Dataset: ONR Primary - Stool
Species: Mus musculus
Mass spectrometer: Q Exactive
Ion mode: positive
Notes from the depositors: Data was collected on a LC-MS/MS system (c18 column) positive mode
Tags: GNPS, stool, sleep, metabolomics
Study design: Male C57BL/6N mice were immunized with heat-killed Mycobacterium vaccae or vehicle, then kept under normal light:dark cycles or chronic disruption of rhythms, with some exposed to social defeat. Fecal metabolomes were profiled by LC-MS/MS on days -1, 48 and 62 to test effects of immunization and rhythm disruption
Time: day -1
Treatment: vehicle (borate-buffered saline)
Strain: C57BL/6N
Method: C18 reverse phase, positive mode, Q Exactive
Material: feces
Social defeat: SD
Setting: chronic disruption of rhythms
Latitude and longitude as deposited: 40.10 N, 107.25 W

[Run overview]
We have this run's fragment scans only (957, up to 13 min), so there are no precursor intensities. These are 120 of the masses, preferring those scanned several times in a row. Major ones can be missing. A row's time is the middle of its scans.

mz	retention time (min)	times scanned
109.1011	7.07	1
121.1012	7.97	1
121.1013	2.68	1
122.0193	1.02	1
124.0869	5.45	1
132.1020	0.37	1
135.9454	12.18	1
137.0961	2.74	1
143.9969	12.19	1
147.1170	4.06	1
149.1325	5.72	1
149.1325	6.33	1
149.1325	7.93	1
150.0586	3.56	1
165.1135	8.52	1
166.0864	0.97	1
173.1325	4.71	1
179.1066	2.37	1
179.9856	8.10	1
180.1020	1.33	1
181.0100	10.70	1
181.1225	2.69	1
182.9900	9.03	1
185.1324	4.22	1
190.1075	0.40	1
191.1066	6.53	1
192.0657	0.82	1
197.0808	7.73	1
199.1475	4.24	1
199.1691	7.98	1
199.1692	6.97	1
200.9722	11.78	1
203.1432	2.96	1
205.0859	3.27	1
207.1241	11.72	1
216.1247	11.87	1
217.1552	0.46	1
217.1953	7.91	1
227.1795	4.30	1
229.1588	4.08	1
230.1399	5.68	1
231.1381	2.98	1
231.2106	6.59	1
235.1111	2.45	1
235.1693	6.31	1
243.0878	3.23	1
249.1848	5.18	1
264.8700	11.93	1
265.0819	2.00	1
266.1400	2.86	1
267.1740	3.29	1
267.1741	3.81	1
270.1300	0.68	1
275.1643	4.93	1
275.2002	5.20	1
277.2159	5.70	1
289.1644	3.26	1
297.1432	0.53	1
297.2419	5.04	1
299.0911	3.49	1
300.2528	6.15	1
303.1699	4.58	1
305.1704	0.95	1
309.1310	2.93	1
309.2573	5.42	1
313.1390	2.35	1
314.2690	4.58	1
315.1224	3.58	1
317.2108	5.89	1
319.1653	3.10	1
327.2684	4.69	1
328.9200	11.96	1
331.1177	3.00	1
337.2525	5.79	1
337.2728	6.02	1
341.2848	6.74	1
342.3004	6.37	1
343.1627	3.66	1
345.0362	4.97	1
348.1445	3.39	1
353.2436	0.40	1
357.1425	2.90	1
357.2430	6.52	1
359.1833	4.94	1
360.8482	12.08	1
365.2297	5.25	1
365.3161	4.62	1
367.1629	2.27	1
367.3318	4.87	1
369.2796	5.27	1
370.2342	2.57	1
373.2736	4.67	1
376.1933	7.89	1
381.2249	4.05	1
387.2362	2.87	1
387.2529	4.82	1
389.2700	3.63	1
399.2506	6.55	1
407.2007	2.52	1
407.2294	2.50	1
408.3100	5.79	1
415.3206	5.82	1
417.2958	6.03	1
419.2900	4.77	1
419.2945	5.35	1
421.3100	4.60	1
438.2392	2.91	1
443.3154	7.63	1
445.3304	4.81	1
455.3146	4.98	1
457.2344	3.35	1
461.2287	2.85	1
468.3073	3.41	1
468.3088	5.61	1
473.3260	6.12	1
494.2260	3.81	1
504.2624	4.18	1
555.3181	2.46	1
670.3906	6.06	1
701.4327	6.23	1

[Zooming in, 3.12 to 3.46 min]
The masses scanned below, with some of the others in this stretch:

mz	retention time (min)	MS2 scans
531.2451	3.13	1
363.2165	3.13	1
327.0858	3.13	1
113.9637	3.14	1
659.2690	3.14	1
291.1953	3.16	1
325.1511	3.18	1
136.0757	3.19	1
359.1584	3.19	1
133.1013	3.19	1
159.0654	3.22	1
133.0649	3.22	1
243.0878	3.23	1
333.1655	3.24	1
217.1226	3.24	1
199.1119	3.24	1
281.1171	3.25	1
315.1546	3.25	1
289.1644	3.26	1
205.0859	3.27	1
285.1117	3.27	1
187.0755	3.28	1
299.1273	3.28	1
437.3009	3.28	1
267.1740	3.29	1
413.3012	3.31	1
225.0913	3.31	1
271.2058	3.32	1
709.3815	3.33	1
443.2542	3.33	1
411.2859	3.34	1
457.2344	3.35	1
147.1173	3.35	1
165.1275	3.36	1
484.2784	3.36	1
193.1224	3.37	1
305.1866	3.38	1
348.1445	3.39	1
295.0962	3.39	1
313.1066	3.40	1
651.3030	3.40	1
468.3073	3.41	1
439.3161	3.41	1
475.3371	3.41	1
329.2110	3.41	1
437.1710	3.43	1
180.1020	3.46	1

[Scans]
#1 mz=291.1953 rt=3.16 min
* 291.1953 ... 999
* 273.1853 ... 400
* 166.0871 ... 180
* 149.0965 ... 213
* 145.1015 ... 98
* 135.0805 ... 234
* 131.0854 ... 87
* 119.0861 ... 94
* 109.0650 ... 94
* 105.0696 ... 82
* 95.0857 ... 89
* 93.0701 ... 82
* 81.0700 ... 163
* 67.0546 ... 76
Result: The ion is C18H27O3+.
Peak formulas, by exact mass:
- 67.0546 C5H7+
- 81.0700 C6H9+
- 93.0701 C7H9+
- 95.0857 C7H11+
- 105.0696 C8H9+
- 109.0650 C7H9O+
- 119.0861 C9H11+
- 131.0854 C10H11+
- 135.0805 C9H11O+
- 145.1015 C11H13+
- 149.0965 C10H13O+
- 273.1853 C18H25O2+ (H2O lost)
- 291.1953 C18H27O3+ (precursor)

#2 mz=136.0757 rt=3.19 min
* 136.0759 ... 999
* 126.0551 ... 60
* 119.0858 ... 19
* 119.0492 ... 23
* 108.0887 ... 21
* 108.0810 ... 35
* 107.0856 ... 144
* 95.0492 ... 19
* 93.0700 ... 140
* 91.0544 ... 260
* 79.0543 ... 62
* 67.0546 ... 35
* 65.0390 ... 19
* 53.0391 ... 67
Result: The ion is C8H10NO+.
Peak formulas, by exact mass:
- 53.0391 C4H5+ (C4H5NO lost)
- 65.0390 C5H5+ (C3H5NO lost)
- 67.0546 C5H7+ (C3H3NO lost)
- 79.0543 C6H7+ (C2H3NO lost)
- 91.0544 C7H7+ (CH3NO lost)
- 93.0700 C7H9+ (HNCO lost)
- 95.0492 C6H7O+ (C2H3N lost)
- 108.0810 C7H10N+ (CO lost)
- 119.0492 C8H7O+ (NH3 lost)
- 136.0759 C8H10NO+ (precursor)

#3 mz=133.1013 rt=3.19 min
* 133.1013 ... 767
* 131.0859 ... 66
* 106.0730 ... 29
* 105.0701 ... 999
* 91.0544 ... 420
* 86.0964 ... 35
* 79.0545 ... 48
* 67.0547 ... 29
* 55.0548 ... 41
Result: The ion is C10H13+.
Peak formulas, by exact mass:
- 55.0548 C4H7+ (C6H6 lost)
- 79.0545 C6H7+ (C4H6 lost)
- 91.0544 C7H7+ (C3H6 lost)
- 105.0701 C8H9+ (C2H4 lost)
- 133.1013 C10H13+ (precursor)

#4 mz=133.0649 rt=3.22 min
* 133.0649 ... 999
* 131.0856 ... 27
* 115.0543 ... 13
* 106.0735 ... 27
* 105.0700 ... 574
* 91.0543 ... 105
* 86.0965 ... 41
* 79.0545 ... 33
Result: The ion is C9H9O+.
Peak formulas, by exact mass:
- 79.0545 C6H7+ (C3H2O lost)
- 91.0543 C7H7+ (C2H2O lost)
- 105.0700 C8H9+ (CO lost)
- 133.0649 C9H9O+ (precursor)

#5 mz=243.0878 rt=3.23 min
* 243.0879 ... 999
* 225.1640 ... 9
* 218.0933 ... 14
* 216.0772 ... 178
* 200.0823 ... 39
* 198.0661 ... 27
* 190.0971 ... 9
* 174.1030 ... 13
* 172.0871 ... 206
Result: [M+H]+, C12H10N4O2, Cc1cc2nc3nc(O)nc(O)c3nc2cc1C, lumichrome [level 2] Isomers are not excluded.
Peak formulas, by exact mass:
- 172.0871 C10H10N3+ (C2HNO2 lost)
- 198.0661 C11H8N3O+ (CH3NO lost)
- 200.0823 C11H10N3O+ (HNCO lost)
- 216.0772 C11H10N3O2+ (HCN lost)
- 243.0879 C12H11N4O2+ (precursor)

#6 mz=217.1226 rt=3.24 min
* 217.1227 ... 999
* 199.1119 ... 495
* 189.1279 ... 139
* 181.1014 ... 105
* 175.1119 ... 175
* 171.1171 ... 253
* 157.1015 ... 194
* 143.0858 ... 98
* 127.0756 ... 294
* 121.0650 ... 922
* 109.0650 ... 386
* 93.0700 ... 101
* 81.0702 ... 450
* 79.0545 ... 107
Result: The ion is C14H17O2+.
Peak formulas, by exact mass:
- 79.0545 C6H7+
- 81.0702 C6H9+
- 93.0700 C7H9+
- 109.0650 C7H9O+
- 121.0650 C8H9O+ (C6H8O lost)
- 127.0756 C7H11O2+ (C7H6 lost)
- 143.0858 C11H11+ (C3H6O2 lost)
- 157.1015 C12H13+ (C2H4O2 lost)
- 171.1171 C13H15+ (CH2O2 lost)
- 175.1119 C12H15O+ (C2H2O lost)
- 181.1014 C14H13+ (2 H2O lost)
- 189.1279 C13H17O+ (CO lost)
- 199.1119 C14H15O+ (H2O lost)
- 217.1227 C14H17O2+ (precursor)

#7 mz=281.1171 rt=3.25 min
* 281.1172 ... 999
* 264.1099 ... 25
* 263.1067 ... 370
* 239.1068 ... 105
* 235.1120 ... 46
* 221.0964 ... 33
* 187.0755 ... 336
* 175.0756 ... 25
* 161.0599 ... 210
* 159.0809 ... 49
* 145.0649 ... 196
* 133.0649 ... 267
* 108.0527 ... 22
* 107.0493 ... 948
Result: The ion is C18H17O3+.
Peak formulas, by exact mass:
- 107.0493 C7H7O+
- 133.0649 C9H9O+
- 145.0649 C10H9O+
- 159.0809 C11H11O+
- 161.0599 C10H9O2+
- 187.0755 C12H11O2+ (C6H6O lost)
- 235.1120 C17H15O+ (CH2O2 lost)
- 239.1068 C16H15O2+ (C2H2O lost)
- 263.1067 C18H15O2+ (H2O lost)
- 281.1172 C18H17O3+ (precursor)

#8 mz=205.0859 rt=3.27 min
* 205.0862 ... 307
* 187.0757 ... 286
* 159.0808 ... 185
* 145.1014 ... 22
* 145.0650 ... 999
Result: The ion is C12H13O3+.
Peak formulas, by exact mass:
- 145.0650 C10H9O+ (C2H4O2 lost)
- 159.0808 C11H11O+ (CH2O2 lost)
- 187.0757 C12H11O2+ (H2O lost)
- 205.0862 C12H13O3+ (precursor)

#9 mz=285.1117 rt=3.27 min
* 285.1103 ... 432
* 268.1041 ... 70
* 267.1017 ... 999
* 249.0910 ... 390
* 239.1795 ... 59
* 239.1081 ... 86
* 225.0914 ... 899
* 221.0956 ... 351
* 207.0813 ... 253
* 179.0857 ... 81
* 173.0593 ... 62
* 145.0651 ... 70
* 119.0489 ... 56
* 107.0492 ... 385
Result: Likely formula C17H16O4 ([M+H]+, ion C17H17O4+).
Peak formulas, by exact mass:
- 107.0492 C7H7O+
- 119.0489 C8H7O+
- 145.0651 C10H9O+
- 173.0593 C11H9O2+
- 179.0857 C14H11+
- 207.0813 C15H11O+ (C2H6O3 lost)
- 221.0956 C16H13O+ (CH2O2 + H2O lost)
- 225.0914 C15H13O2+ (C2H4O2 lost)
- 239.1081 C16H15O2+ (CH2O2 lost)
- 249.0910 C17H13O2+ (2 H2O lost)
- 267.1017 C17H15O3+ (H2O lost)
- 285.1103 C17H17O4+ (precursor)

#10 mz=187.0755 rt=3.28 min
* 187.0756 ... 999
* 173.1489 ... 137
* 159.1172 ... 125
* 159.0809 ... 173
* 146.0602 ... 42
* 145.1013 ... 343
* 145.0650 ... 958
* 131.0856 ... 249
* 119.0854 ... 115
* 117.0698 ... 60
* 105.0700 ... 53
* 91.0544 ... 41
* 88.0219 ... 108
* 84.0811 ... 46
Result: Tentative composition C12H11O2+.
Peak formulas, by exact mass:
- 91.0544 C7H7+ (C5H4O2 lost)
- 105.0700 C8H9+ (C4H2O2 lost)
- 117.0698 C9H9+ (C3H2O2 lost)
- 131.0856 C10H11+ (C2O2 lost)
- 145.0650 C10H9O+ (C2H2O lost)
- 159.0809 C11H11O+ (CO lost)
- 187.0756 C12H11O2+ (precursor)

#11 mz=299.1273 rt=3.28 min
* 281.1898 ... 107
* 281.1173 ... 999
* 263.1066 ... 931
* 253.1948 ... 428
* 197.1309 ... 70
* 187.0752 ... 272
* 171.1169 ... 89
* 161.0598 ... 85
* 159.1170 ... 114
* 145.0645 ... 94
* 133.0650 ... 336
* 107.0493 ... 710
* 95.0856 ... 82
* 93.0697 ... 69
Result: Tentative: Enterolactone (C18H18O4, [M+H]+), O=C1OCC(Cc2cccc(O)c2)C1Cc1cccc(O)c1, or a close isomer.
Peak formulas, by exact mass:
- 107.0493 C7H7O+
- 133.0650 C9H9O+
- 145.0645 C10H9O+
- 161.0598 C10H9O2+
- 187.0752 C12H11O2+
- 263.1066 C18H15O2+ (2 H2O lost)
- 281.1173 C18H17O3+ (H2O lost)

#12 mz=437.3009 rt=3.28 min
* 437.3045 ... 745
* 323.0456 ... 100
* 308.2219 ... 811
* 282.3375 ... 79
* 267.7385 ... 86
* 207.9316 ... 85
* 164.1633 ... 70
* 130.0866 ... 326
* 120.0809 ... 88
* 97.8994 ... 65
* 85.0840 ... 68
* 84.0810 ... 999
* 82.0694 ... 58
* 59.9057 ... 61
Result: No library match. Tentative formulas, best first: C24H41N2O5+, score 0.56. Assuming C24H41N2O5+: peaks explained: 308.2219 C18H30NO3+, 130.0866 C6H12NO2+, 120.0809 C8H10N+, 84.0810 C5H10N+.

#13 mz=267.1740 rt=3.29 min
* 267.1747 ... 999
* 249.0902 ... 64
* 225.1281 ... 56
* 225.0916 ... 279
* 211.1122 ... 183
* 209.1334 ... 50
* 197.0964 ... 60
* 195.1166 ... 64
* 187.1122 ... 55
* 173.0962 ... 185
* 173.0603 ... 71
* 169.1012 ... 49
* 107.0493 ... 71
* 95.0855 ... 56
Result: The ion is C19H23O+.
Peak formulas, by exact mass:
- 95.0855 C7H11+
- 107.0493 C7H7O+
- 169.1012 C13H13+ (C6H10O lost)
- 173.0962 C12H13O+ (C7H10 lost)
- 187.1122 C13H15O+ (C6H8 lost)
- 195.1166 C15H15+ (C4H8O lost)
- 197.0964 C14H13O+ (C5H10 lost)
- 209.1334 C16H17+ (C3H6O lost)
- 211.1122 C15H15O+ (C4H8 lost)
- 225.1281 C16H17O+ (C3H6 lost)
- 267.1747 C19H23O+ (precursor)

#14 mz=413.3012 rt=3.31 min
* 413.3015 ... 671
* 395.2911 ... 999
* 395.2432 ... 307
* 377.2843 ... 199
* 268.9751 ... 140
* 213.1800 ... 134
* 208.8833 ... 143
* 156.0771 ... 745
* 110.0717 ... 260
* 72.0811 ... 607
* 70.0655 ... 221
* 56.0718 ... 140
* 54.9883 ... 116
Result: Tentative composition C22H41N2O5+. This ion alone may not settle the call.

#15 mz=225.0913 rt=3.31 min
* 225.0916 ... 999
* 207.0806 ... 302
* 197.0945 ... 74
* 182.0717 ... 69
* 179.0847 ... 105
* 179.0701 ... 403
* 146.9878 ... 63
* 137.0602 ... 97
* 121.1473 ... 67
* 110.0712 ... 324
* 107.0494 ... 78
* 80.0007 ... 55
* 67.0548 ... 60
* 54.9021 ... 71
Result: The ion is C15H13O2+. A better scan would help confirm this.

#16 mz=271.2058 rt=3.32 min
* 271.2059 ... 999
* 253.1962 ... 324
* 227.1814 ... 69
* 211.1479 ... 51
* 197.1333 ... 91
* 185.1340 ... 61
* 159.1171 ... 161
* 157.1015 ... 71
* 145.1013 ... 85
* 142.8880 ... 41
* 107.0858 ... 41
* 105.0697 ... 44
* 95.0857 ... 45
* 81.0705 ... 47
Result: [M+H-H2O]+ of C19H28O2; a weak lead is Dehydroepiandrosterone, CC12CCC3C(CC=C4CC(O)CCC43C)C1CCC2=O or something close to it.
Candidates for C19H28O2 [M+H-H2O]+, with the chance of each:
- Dehydroepiandrosterone, CC12CCC3C(CC=C4CC(O)CCC43C)C1CCC2=O: 0.21
- CC12CCC3C(CCC4=CCC(O)CC43C)C1CCC2=O: 0.10
- CC12CCC3C(CC=C4CCCC(O)C43C)C1CCC2=O: 0.06
- none of these: 0.63
Peak formulas, by exact mass:
- 81.0705 C6H9+
- 95.0857 C7H11+
- 105.0697 C8H9+
- 107.0858 C8H11+
- 145.1013 C11H13+
- 157.1015 C12H13+
- 159.1171 C12H15+
- 197.1333 C15H17+ (C4H10O lost)
- 211.1479 C16H19+ (C3H8O lost)
- 253.1962 C19H25+ (H2O lost)
- 271.2059 C19H27O+ (precursor)

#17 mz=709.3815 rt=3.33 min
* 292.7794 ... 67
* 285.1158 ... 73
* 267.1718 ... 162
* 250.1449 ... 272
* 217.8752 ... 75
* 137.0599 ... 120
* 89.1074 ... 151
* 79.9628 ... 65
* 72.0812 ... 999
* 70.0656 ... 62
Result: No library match. No formula scored well. Low-mass fragments fit 89.1074 C4H13N2+, 72.0812 C4H10N+, 70.0656 C4H8N+.

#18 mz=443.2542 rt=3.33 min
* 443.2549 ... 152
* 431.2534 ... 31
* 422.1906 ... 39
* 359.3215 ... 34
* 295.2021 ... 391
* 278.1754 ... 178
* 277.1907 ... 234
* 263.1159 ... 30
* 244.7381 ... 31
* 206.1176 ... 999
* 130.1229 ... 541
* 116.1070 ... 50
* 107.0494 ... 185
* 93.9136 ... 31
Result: Likely formula C25H34N2O5 ([M+H]+, ion C25H35N2O5+).
Candidates for C25H34N2O5 [M+H]+, with the chance of each:
- O=C(CCc1ccc(O)cc1)NCCCN(CCCCO)C(=O)CCc1ccc(O)cc1 (in silico): 0.18
- none of these: 0.82
Peak formulas, by exact mass:
- 107.0494 C7H7O+
- 116.1070 C6H14NO+
- 130.1229 C7H16NO+
- 206.1176 C12H16NO2+
- 277.1907 C16H25N2O2+
- 278.1754 C16H24NO3+
- 295.2021 C16H27N2O3+
- 443.2549 C25H35N2O5+ (precursor)

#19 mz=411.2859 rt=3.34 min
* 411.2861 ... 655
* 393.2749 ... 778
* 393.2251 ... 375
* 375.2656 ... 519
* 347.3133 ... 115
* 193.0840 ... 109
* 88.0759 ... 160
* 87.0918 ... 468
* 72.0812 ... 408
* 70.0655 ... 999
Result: Likely formula C22H38N2O5 ([M+H]+, ion C22H39N2O5+).
Peak formulas, by exact mass:
- 70.0655 C4H8N+
- 72.0812 C4H10N+
- 87.0918 C4H11N2+
- 88.0759 C4H10NO+
- 375.2656 C22H35N2O3+ (2 H2O lost)
- 393.2749 C22H37N2O4+ (H2O lost)
- 411.2861 C22H39N2O5+ (precursor)

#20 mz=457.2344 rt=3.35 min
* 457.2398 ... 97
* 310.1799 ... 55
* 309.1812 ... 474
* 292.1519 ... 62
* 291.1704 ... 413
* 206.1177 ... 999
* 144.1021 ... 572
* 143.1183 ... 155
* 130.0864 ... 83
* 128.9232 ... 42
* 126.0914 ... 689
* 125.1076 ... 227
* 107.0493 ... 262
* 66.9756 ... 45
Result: Tentative composition C25H33N2O6+.
Candidates for C25H32N2O6 [M+H]+, with the chance of each:
- O=C(O)CCCN(CCCNC(=O)CCc1ccc(O)cc1)C(=O)CCc1ccc(O)cc1 (in silico): 0.12
- none of these: 0.88
Peak formulas, by exact mass:
- 107.0493 C7H7O+
- 125.1076 C7H13N2+
- 126.0914 C7H12NO+
- 130.0864 C6H12NO2+
- 143.1183 C7H15N2O+
- 144.1021 C7H14NO2+
- 206.1177 C12H16NO2+
- 291.1704 C16H23N2O3+
- 309.1812 C16H25N2O4+
- 310.1799 C20H24NO2+

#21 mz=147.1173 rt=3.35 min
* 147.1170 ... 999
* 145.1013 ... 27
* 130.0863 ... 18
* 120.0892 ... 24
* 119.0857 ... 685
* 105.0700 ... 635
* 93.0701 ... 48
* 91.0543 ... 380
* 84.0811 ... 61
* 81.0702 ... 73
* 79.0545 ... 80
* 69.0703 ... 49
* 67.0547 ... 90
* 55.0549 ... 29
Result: The ion is C11H15+.
Peak formulas, by exact mass:
- 55.0549 C4H7+ (C7H8 lost)
- 67.0547 C5H7+ (C6H8 lost)
- 69.0703 C5H9+ (C6H6 lost)
- 79.0545 C6H7+ (C5H8 lost)
- 81.0702 C6H9+ (C5H6 lost)
- 91.0543 C7H7+ (C4H8 lost)
- 93.0701 C7H9+ (C4H6 lost)
- 105.0700 C8H9+ (C3H6 lost)
- 119.0857 C9H11+ (C2H4 lost)
- 147.1170 C11H15+ (precursor)

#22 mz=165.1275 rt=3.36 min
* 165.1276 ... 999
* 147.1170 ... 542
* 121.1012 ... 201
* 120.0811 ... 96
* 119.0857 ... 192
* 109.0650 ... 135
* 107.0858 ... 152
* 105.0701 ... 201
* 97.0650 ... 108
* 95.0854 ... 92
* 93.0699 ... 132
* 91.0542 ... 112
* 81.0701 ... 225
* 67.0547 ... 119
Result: The ion is best explained as C11H17O+.
Peak formulas, by exact mass:
- 67.0547 C5H7+ (C6H10O lost)
- 81.0701 C6H9+ (C5H8O lost)
- 91.0542 C7H7+ (C4H10O lost)
- 93.0699 C7H9+ (C4H8O lost)
- 95.0854 C7H11+ (C4H6O lost)
- 97.0650 C6H9O+ (C5H8 lost)
- 105.0701 C8H9+ (C3H8O lost)
- 107.0858 C8H11+ (C3H6O lost)
- 109.0650 C7H9O+ (C4H8 lost)
- 119.0857 C9H11+ (C2H6O lost)
- 121.1012 C9H13+ (C2H4O lost)
- 147.1170 C11H15+ (H2O lost)
- 165.1276 C11H17O+ (precursor)

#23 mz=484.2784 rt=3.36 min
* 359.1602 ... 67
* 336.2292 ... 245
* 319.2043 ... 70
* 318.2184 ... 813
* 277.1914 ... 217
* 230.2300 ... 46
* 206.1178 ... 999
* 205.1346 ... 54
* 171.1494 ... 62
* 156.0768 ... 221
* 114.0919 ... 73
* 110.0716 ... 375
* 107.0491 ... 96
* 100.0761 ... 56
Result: [M+H]+ of C27H37N3O5; best candidate, uncertain: CC(=O)NCCCCN(CCCNC(=O)CCc1ccc(O)cc1)C(=O)CCc1ccc(O)cc1.
Candidates for C27H37N3O5 [M+H]+, with the chance of each:
- CC(=O)NCCCCN(CCCNC(=O)CCc1ccc(O)cc1)C(=O)CCc1ccc(O)cc1: 0.64
- none of these: 0.36
Peak formulas, by exact mass:
- 100.0761 C5H10NO+
- 107.0491 C7H7O+
- 110.0716 C5H8N3+
- 114.0919 C6H12NO+
- 156.0768 C6H10N3O2+
- 171.1494 C9H19N2O+
- 205.1346 C12H17N2O+
- 206.1178 C12H16NO2+
- 277.1914 C16H25N2O2+
- 318.2184 C18H28N3O2+
- 336.2292 C18H30N3O3+
- 359.1602 C19H23N2O5+

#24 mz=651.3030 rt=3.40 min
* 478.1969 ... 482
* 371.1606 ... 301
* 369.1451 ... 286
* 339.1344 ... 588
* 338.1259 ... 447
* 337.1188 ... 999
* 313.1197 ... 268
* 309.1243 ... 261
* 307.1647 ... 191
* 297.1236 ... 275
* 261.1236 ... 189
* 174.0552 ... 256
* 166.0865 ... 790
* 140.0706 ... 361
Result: Likely formula C34H42N4O9 ([M+H]+, ion C34H43N4O9+).
Peak formulas, by exact mass:
- 140.0706 C7H10NO2+
- 166.0865 C9H12NO2+
- 174.0552 C10H8NO2+
- 261.1236 C14H17N2O3+
- 297.1236 C17H17N2O3+
- 307.1647 C16H23N2O4+
- 309.1243 C18H17N2O3+
- 313.1197 C17H17N2O4+
- 337.1188 C19H17N2O4+
- 338.1259 C19H18N2O4+•
- 339.1344 C19H19N2O4+
- 369.1451 C20H21N2O5+
- 371.1606 C20H23N2O5+
- 478.1969 C26H28N3O6+

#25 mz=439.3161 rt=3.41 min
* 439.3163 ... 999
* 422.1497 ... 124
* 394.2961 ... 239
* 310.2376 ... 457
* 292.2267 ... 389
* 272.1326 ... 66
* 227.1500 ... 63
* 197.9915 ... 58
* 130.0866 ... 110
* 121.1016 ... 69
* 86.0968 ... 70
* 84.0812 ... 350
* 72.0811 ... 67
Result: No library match. Tentative formulas, best first: C24H43N2O5+, score 0.85. Assuming C24H43N2O5+: peaks explained: 394.2961 C23H40NO4+, 310.2376 C18H32NO3+, 292.2267 C18H30NO2+, 130.0866 C6H12NO2+, 121.1016 C9H13+, 86.0968 C5H12N+, 84.0812 C5H10N+, 72.0811 C4H10N+. Precursor loses CH3NO to 394.2961.

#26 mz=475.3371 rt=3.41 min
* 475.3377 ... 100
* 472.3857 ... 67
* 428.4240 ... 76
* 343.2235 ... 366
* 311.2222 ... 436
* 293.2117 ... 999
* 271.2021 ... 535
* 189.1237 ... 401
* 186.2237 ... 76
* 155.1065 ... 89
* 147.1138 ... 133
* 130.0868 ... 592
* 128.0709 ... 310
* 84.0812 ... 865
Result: Tentative composition C24H47N2O7+.
Peak formulas, by exact mass:
- 84.0812 C5H10N+
- 128.0709 C6H10NO2+
- 130.0868 C6H12NO2+
- 147.1138 C6H15N2O2+
- 155.1065 C9H15O2+
- 189.1237 C8H17N2O3+
- 271.2021 C14H27N2O3+
- 311.2222 C18H31O4+
- 343.2235 C17H31N2O5+
- 475.3377 C24H47N2O7+ (precursor)

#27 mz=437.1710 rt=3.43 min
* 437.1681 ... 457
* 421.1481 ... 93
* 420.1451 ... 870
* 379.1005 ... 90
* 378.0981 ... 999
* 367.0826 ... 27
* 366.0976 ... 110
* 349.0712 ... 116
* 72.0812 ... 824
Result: Tentative composition C24H25N2O6+.
Peak formulas, by exact mass:
- 72.0812 C4H10N+
- 349.0712 C20H13O6+ (C4H12N2 lost)
- 366.0976 C20H16NO6+ (C4H9N lost)
- 378.0981 C21H16NO6+ (C3H9N lost)
- 420.1451 C24H22NO6+ (NH3 lost)
- 437.1681 C24H25N2O6+ (precursor)

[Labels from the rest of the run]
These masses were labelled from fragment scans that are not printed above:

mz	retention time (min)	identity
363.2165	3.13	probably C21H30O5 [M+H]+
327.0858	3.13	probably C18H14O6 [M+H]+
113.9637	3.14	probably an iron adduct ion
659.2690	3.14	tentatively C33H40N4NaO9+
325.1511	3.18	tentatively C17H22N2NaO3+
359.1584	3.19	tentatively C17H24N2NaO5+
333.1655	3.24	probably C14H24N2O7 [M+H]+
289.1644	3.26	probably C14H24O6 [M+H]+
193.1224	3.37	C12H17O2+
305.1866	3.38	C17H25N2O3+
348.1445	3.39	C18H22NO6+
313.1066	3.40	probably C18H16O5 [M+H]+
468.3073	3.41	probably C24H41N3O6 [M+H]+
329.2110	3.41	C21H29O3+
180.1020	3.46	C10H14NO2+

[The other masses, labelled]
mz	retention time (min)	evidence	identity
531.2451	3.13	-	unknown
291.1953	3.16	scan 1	C18H27O3+
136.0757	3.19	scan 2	C8H10NO+
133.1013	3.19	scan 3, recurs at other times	C10H13+ (perhaps background, or a peak's tail)
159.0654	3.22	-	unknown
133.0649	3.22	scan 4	C9H9O+
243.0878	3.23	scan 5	putatively lumichrome, C12H10N4O2 [M+H]+
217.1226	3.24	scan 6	C14H17O2+
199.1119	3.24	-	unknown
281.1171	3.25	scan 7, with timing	probably [M+H-H2O]+ of the molecule that gives 299.1273 (tentatively Enterolactone or an isomer)
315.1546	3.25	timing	probably [M+H-H2O]+ of the molecule that gives 333.1655 (C14H24N2O7)
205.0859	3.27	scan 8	C12H13O3+
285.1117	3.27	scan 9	probably C17H16O4 [M+H]+
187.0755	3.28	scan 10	tentatively C12H11O2+
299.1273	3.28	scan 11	tentatively Enterolactone or an isomer, C18H18O4 [M+H]+
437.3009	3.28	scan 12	unknown
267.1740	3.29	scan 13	C19H23O+
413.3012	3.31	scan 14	tentatively C22H41N2O5+
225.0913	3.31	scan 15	probably C15H13O2+
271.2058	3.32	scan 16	tentatively Dehydroepiandrosterone or an isomer, C19H28O2 [M+H-H2O]+
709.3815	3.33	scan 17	unknown
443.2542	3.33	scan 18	probably C25H34N2O5 [M+H]+
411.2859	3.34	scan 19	probably C22H38N2O5 [M+H]+
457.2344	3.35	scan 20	tentatively C25H33N2O6+
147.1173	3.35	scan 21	C11H15+
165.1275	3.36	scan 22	C11H17O+
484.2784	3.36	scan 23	tentatively CC(=O)NCCCCN(CCCNC(=O)CCc1ccc(O)cc1)C(=O)CCc1ccc(O)cc1, C27H37N3O5 [M+H]+
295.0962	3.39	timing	probably [M+H-H2O]+ of the molecule that gives 313.1066 (C18H16O5)
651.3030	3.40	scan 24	probably C34H42N4O9 [M+H]+
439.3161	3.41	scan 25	unknown
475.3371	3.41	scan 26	tentatively C24H47N2O7+
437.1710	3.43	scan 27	tentatively C24H25N2O6+

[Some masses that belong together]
- At 3.24 min, 2 masses probably come from one molecule, C14H24N2O7: 333.1655 [M+H]+ and 315.1546 [M+H-H2O]+.
- At 3.28 min, 2 masses probably come from one molecule, tentatively Enterolactone or an isomer (C18H18O4): 299.1273 [M+H]+ and 281.1171 [M+H-H2O]+.
- At 3.40 min, 2 masses probably come from one molecule, C18H16O5: 313.1066 [M+H]+ and 295.0962 [M+H-H2O]+.